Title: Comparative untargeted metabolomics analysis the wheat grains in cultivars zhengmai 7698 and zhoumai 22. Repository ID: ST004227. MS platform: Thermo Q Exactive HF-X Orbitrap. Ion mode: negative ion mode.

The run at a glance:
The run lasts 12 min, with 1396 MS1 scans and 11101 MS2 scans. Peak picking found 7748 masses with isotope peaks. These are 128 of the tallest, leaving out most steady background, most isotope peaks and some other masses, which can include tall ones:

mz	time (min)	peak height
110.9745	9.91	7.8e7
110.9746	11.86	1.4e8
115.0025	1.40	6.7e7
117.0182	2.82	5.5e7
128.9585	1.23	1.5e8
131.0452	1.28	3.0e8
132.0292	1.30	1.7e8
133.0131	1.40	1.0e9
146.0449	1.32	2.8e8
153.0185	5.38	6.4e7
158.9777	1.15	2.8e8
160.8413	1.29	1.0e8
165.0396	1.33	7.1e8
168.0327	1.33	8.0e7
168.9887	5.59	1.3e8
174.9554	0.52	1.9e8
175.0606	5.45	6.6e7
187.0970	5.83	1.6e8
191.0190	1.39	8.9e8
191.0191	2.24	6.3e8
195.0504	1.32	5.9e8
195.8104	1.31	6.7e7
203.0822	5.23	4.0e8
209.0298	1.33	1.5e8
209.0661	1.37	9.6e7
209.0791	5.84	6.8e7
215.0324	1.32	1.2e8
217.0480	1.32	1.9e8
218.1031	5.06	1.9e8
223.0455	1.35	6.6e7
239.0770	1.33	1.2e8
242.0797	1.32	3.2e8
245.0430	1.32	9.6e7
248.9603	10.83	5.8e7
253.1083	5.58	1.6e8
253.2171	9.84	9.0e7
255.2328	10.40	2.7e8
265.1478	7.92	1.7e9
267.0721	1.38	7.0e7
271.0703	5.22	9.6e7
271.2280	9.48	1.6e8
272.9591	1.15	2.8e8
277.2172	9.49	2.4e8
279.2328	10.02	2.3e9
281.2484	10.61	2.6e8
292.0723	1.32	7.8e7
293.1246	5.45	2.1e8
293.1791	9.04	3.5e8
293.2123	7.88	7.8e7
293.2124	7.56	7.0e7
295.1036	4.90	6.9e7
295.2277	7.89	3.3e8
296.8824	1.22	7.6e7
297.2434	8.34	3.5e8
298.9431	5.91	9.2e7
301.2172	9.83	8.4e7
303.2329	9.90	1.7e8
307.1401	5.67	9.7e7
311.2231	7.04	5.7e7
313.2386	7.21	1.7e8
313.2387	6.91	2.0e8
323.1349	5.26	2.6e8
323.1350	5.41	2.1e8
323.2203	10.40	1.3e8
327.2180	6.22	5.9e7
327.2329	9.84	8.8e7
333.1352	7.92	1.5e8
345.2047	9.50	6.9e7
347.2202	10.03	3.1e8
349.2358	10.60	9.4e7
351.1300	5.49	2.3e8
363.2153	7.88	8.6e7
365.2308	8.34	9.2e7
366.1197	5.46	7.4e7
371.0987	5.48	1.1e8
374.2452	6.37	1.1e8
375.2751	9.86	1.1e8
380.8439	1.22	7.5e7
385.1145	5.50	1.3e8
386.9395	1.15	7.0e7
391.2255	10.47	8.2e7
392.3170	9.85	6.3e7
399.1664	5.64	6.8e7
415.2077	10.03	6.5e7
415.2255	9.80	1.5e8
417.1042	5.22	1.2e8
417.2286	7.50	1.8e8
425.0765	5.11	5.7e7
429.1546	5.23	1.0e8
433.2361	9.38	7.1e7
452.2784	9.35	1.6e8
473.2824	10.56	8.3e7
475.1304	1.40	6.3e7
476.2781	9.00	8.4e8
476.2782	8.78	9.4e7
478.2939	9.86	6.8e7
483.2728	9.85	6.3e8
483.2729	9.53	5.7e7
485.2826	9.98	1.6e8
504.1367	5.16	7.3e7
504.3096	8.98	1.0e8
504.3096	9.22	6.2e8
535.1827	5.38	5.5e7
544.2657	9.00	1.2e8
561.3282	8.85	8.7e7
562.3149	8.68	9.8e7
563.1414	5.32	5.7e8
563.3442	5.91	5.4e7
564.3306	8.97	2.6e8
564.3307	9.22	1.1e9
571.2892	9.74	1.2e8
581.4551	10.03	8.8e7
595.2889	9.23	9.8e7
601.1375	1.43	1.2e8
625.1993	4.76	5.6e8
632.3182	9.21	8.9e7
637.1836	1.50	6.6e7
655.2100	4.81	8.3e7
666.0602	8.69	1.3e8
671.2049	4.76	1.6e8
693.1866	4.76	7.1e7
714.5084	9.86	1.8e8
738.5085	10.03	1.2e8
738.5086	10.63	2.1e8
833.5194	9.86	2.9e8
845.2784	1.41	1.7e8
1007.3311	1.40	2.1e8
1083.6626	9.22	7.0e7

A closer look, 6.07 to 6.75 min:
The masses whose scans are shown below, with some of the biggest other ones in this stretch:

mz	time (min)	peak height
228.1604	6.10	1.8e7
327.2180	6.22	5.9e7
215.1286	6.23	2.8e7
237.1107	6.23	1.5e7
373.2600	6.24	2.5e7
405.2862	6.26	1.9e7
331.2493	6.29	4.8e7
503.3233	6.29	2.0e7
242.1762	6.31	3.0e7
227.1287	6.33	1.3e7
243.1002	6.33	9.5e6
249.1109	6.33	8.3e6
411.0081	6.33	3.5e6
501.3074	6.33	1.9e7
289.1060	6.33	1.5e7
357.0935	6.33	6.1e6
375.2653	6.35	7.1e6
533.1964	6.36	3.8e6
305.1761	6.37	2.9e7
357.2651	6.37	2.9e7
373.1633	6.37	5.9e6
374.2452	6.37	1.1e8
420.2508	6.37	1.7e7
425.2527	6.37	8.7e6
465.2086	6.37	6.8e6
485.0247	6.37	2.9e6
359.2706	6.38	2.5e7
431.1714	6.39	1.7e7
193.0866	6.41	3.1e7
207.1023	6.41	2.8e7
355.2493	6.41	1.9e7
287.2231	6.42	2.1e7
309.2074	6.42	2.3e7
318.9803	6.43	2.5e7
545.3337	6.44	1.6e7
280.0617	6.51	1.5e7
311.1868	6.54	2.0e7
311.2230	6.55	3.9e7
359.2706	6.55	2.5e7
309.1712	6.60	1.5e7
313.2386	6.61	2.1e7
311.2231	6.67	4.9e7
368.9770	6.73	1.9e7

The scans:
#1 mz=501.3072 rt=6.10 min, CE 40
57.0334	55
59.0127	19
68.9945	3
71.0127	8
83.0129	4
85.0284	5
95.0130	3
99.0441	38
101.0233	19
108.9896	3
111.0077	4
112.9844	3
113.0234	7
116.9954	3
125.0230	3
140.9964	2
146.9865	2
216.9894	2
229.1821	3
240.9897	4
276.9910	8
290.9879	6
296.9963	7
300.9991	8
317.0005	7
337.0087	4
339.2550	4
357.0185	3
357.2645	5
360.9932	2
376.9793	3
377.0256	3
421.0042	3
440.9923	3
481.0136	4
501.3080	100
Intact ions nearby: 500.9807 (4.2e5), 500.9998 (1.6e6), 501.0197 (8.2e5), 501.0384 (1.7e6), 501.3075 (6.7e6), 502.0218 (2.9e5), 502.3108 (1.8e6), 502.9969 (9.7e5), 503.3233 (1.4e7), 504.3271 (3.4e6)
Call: Formula: undetermined. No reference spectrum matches.

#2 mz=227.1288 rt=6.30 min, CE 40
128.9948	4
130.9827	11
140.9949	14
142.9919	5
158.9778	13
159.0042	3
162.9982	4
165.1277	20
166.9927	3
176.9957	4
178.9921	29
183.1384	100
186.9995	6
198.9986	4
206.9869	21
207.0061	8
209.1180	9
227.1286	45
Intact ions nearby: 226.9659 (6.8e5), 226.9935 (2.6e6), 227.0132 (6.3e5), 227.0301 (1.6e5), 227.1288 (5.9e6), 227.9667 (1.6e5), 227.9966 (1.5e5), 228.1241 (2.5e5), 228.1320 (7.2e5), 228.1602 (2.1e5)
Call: Ion C12H19O4-, likely [M-H]- of C12H20O4; structure open. (p = 0.98).
Assigned peaks: m/z 165.1277 C11H17O- loss of CH2O3 | m/z 183.1384 C11H19O2- loss of CO2 | m/z 227.1286 C12H19O4- precursor

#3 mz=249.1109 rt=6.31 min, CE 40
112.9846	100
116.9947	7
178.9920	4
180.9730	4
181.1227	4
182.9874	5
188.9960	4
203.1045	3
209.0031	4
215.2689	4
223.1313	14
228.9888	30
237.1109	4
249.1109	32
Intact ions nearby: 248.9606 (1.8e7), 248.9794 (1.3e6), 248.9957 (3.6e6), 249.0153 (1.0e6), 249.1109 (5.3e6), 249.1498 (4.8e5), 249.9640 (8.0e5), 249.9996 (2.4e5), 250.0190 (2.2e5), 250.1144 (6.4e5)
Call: Comes out with scan 2, and the two masses fit one molecule, C12H20O4, as [M-H]- there and [M+Na-2H]- here. That would make the ion C12H18NaO4-.
Assigned peaks: m/z 112.9846 C2H2NaO4- | m/z 249.1109 C12H18NaO4- precursor

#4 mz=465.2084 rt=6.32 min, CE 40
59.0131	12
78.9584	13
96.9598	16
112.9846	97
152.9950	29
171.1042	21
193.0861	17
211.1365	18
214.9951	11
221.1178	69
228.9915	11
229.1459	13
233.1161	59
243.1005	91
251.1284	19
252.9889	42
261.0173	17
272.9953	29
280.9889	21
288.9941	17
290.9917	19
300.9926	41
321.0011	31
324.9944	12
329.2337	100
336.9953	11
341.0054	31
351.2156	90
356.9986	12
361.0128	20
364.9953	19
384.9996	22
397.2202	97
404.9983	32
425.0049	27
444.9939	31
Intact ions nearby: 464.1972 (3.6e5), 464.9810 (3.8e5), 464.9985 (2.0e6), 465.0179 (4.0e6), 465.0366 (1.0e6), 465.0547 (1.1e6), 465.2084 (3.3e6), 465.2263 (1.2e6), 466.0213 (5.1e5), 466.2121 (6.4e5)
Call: Ion formula probably C22H32F3O7-. This ion alone may not settle the call. The spectrum may be mixed.

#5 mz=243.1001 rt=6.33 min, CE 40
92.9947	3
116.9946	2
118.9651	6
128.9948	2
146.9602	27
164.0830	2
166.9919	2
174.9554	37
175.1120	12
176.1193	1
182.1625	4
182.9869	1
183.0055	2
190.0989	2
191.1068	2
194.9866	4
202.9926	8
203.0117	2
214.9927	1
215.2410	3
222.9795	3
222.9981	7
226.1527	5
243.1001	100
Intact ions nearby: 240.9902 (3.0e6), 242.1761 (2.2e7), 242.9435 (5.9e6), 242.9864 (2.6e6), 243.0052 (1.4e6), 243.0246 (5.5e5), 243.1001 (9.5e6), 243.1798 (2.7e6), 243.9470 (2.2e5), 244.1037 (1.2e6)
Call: Ion formula probably C13H16NaO3-. This ion alone may not settle the call. The spectrum may be mixed.

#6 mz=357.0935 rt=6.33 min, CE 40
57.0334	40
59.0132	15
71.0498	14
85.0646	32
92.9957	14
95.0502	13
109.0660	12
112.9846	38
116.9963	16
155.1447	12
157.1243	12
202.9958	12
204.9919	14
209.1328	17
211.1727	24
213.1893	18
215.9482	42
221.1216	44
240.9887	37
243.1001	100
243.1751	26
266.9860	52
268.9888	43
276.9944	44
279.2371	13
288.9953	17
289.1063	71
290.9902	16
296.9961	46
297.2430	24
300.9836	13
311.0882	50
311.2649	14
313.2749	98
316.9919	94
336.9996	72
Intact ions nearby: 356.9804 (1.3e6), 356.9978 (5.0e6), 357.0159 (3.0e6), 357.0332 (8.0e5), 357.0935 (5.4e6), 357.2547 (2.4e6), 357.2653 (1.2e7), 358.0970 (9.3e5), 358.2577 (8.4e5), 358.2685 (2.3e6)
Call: Formula: undetermined. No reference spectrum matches. The spectrum may be mixed.

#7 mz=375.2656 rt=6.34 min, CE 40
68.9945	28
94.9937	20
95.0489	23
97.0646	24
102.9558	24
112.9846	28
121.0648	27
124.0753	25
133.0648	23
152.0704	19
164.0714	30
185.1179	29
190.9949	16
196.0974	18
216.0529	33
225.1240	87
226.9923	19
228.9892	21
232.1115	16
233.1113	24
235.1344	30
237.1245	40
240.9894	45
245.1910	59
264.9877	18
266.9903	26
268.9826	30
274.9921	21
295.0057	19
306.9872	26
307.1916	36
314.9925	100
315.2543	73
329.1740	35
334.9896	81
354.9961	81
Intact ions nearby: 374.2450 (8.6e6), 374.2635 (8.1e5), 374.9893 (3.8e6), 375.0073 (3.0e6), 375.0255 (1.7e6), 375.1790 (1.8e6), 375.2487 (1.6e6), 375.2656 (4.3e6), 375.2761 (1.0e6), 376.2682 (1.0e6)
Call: Formula: undetermined. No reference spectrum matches. The spectrum may be mixed.

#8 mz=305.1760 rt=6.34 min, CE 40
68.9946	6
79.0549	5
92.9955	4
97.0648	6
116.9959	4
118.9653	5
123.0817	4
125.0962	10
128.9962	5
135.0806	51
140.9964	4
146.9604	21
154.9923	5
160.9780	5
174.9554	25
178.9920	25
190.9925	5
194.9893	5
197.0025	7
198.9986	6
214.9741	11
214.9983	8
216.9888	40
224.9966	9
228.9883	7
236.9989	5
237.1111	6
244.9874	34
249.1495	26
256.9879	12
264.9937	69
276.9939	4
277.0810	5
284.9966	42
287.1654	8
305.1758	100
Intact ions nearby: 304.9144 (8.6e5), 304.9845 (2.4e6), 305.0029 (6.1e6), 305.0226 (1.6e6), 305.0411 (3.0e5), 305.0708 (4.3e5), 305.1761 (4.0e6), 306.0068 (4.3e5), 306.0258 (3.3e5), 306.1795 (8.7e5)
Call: Formula: undetermined. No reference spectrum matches. The spectrum may be mixed.

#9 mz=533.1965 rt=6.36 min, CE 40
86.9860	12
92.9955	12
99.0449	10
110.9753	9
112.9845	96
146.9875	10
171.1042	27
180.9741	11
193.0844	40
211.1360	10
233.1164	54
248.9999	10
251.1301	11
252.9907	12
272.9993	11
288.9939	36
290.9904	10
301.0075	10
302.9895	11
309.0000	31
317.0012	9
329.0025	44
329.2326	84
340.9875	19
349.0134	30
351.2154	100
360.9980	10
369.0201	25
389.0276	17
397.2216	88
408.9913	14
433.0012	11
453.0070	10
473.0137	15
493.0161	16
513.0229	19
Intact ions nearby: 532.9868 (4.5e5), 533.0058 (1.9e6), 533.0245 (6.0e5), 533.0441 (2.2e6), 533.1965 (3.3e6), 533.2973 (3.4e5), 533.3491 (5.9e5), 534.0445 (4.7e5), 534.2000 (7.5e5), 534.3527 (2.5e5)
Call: Formula: undetermined. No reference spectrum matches. The spectrum may be mixed.

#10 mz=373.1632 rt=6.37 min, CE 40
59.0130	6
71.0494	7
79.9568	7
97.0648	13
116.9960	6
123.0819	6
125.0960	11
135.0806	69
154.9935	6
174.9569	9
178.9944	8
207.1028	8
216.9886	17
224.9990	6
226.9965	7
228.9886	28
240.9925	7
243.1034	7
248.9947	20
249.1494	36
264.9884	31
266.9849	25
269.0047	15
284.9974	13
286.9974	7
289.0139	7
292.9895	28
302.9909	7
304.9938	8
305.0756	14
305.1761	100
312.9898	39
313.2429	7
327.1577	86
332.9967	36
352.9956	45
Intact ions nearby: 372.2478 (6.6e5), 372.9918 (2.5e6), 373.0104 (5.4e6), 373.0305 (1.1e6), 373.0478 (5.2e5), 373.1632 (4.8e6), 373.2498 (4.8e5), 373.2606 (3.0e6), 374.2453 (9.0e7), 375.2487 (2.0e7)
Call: Ion formula probably C19H26NaO6-. This ion alone may not settle the call. The spectrum may be mixed.

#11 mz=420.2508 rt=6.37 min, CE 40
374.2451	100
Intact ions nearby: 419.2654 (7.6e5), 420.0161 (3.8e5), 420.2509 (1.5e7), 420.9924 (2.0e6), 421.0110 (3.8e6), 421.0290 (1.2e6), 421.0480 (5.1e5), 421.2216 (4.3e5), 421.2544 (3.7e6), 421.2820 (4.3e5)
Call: Ion formula probably C22H34N3O5-. This ion alone may not settle the call.

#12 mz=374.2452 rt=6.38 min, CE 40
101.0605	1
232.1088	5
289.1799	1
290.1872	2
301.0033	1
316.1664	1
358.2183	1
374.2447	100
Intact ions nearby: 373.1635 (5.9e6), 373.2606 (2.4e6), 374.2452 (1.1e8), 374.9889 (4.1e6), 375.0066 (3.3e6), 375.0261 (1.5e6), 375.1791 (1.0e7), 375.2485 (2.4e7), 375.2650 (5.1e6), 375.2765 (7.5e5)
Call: Tentatively CC(C)(C)C(=O)Nc1cc(NC(=O)C(C)(C)C)cc(NC(=O)C(C)(C)C)c1 (C21H33N3O3, [M-H]-). (p = 0.65). Class: Benzene and substituted derivatives.
Possible structures for C21H33N3O3 [M-H]- (probability): CC(C)(C)C(=O)Nc1cc(NC(=O)C(C)(C)C)cc(NC(=O)C(C)(C)C)c1 0.65 | CC(C)(C)C(=O)Nc1ccc(NC(=O)C(C)(C)C)c(NC(=O)C(C)(C)C)c1 0.03 | other 0.32
Assigned peaks: m/z 101.0605 C5H9O2- | m/z 232.1088 C14H16O3-• | m/z 289.1799 C18H25O3- loss of C3H7N3 | m/z 290.1872 C18H26O3-• | m/z 374.2447 C21H32N3O3- precursor

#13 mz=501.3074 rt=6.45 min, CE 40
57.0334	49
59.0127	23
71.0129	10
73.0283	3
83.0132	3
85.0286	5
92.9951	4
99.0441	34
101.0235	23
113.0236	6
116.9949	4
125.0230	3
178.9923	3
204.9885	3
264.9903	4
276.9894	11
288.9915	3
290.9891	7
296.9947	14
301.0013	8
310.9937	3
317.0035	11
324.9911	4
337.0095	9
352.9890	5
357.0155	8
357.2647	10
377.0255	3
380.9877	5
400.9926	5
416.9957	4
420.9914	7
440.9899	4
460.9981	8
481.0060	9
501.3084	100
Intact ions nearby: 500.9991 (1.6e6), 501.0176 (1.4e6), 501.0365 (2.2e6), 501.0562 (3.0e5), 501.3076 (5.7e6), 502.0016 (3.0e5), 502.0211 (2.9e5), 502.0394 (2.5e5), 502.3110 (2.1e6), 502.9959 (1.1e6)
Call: Formula: undetermined. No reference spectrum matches. The spectrum may be mixed.

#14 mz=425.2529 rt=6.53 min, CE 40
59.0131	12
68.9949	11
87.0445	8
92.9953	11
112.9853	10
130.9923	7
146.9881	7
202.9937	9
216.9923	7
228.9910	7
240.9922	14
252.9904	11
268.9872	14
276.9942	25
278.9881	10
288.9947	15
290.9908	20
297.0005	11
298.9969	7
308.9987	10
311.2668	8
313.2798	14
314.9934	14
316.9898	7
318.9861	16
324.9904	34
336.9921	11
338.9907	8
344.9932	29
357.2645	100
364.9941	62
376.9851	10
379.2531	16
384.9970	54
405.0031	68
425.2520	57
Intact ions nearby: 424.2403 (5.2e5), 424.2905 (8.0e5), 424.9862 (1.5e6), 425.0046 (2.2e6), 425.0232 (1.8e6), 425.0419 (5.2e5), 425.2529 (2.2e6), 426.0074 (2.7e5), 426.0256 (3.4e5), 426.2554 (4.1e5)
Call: Ion formula probably C21H36F3O5-. This ion alone may not settle the call. Some main peaks are unassigned, so the spectrum may be mixed. The spectrum may be mixed.

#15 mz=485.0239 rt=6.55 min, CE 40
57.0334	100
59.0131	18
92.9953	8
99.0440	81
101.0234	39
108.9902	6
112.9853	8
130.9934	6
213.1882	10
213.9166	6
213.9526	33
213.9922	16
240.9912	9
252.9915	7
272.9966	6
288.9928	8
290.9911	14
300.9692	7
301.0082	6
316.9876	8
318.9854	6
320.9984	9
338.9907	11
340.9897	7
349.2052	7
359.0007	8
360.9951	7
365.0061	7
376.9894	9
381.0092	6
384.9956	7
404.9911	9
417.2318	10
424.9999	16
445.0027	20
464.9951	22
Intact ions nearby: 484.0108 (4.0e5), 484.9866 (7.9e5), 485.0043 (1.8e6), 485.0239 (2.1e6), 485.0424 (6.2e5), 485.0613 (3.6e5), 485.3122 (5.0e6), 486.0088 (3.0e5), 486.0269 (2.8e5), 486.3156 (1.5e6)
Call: Formula: undetermined. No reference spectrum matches. The spectrum may be mixed.

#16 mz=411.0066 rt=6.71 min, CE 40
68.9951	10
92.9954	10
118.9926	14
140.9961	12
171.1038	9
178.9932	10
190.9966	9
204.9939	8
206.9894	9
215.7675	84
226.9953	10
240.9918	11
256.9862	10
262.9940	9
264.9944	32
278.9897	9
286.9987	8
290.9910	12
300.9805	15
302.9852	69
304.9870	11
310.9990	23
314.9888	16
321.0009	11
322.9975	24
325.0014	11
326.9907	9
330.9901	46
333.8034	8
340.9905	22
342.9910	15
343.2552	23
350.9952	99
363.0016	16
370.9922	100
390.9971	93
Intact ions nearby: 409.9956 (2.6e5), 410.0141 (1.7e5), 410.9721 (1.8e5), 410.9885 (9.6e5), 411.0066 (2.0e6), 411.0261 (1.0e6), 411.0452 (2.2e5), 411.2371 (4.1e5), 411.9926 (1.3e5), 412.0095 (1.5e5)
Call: Precursor loses HF to 390.9971. Formula: undetermined. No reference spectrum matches. The spectrum may be mixed.

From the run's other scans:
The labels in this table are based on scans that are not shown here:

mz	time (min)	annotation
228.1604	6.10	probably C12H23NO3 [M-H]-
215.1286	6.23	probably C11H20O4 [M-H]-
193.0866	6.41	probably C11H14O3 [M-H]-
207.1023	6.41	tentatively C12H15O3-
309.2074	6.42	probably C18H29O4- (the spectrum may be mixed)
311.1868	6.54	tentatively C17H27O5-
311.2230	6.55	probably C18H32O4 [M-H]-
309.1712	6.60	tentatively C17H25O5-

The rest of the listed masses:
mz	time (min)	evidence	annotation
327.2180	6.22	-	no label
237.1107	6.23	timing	probably [M+Na-2H]- of the molecule that gives 215.1286 (C11H20O4)
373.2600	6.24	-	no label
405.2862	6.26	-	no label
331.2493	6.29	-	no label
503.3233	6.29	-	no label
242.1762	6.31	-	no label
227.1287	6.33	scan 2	probably C12H20O4 [M-H]-
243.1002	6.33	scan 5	tentatively C13H16NaO3- (the spectrum may be mixed)
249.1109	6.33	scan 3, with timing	probably [M+Na-2H]- of the molecule that gives 227.1287 (C12H20O4)
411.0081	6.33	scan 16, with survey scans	probably an isotope peak of 409.0117
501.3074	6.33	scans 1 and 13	no label
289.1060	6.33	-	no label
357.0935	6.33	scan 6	no label
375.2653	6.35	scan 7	no label
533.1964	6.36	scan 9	no label
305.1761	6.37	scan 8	no label
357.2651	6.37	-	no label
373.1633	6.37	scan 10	tentatively C19H26NaO6- (the spectrum may be mixed)
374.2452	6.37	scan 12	tentatively CC(C)(C)C(=O)Nc1cc(NC(=O)C(C)(C)C)cc(NC(=O)C(C)(C)C)c1, C21H33N3O3 [M-H]-, usually a lab contaminant
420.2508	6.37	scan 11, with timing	probably [M+HCOO]- of the molecule that gives 374.2452 (C21H33N3O3), usually a lab contaminant
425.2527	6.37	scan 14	tentatively C21H36F3O5- (the spectrum may be mixed)
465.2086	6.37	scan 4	tentatively C22H32F3O7- (the spectrum may be mixed)
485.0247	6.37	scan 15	no label
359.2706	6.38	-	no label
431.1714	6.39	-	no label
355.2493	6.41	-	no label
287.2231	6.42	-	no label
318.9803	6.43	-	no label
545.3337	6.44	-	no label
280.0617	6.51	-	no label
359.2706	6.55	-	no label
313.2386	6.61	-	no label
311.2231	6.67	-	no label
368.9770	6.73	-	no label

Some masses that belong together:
- At 6.23 min, 2 masses probably come from one molecule, C11H20O4: 215.1286 [M-H]- and 237.1107 [M+Na-2H]-.
- At 6.33 min, 2 masses probably come from one molecule, C12H20O4: 227.1287 [M-H]- and 249.1109 [M+Na-2H]-.
- At 6.37 min, 2 masses probably come from one molecule, tentatively CC(C)(C)C(=O)Nc1cc(NC(=O)C(C)(C)C)cc(NC(=O)C(C)(C)C)c1 (C21H33N3O3), usually a lab contaminant: 374.2452 [M-H]- and 420.2508 [M+HCOO]-.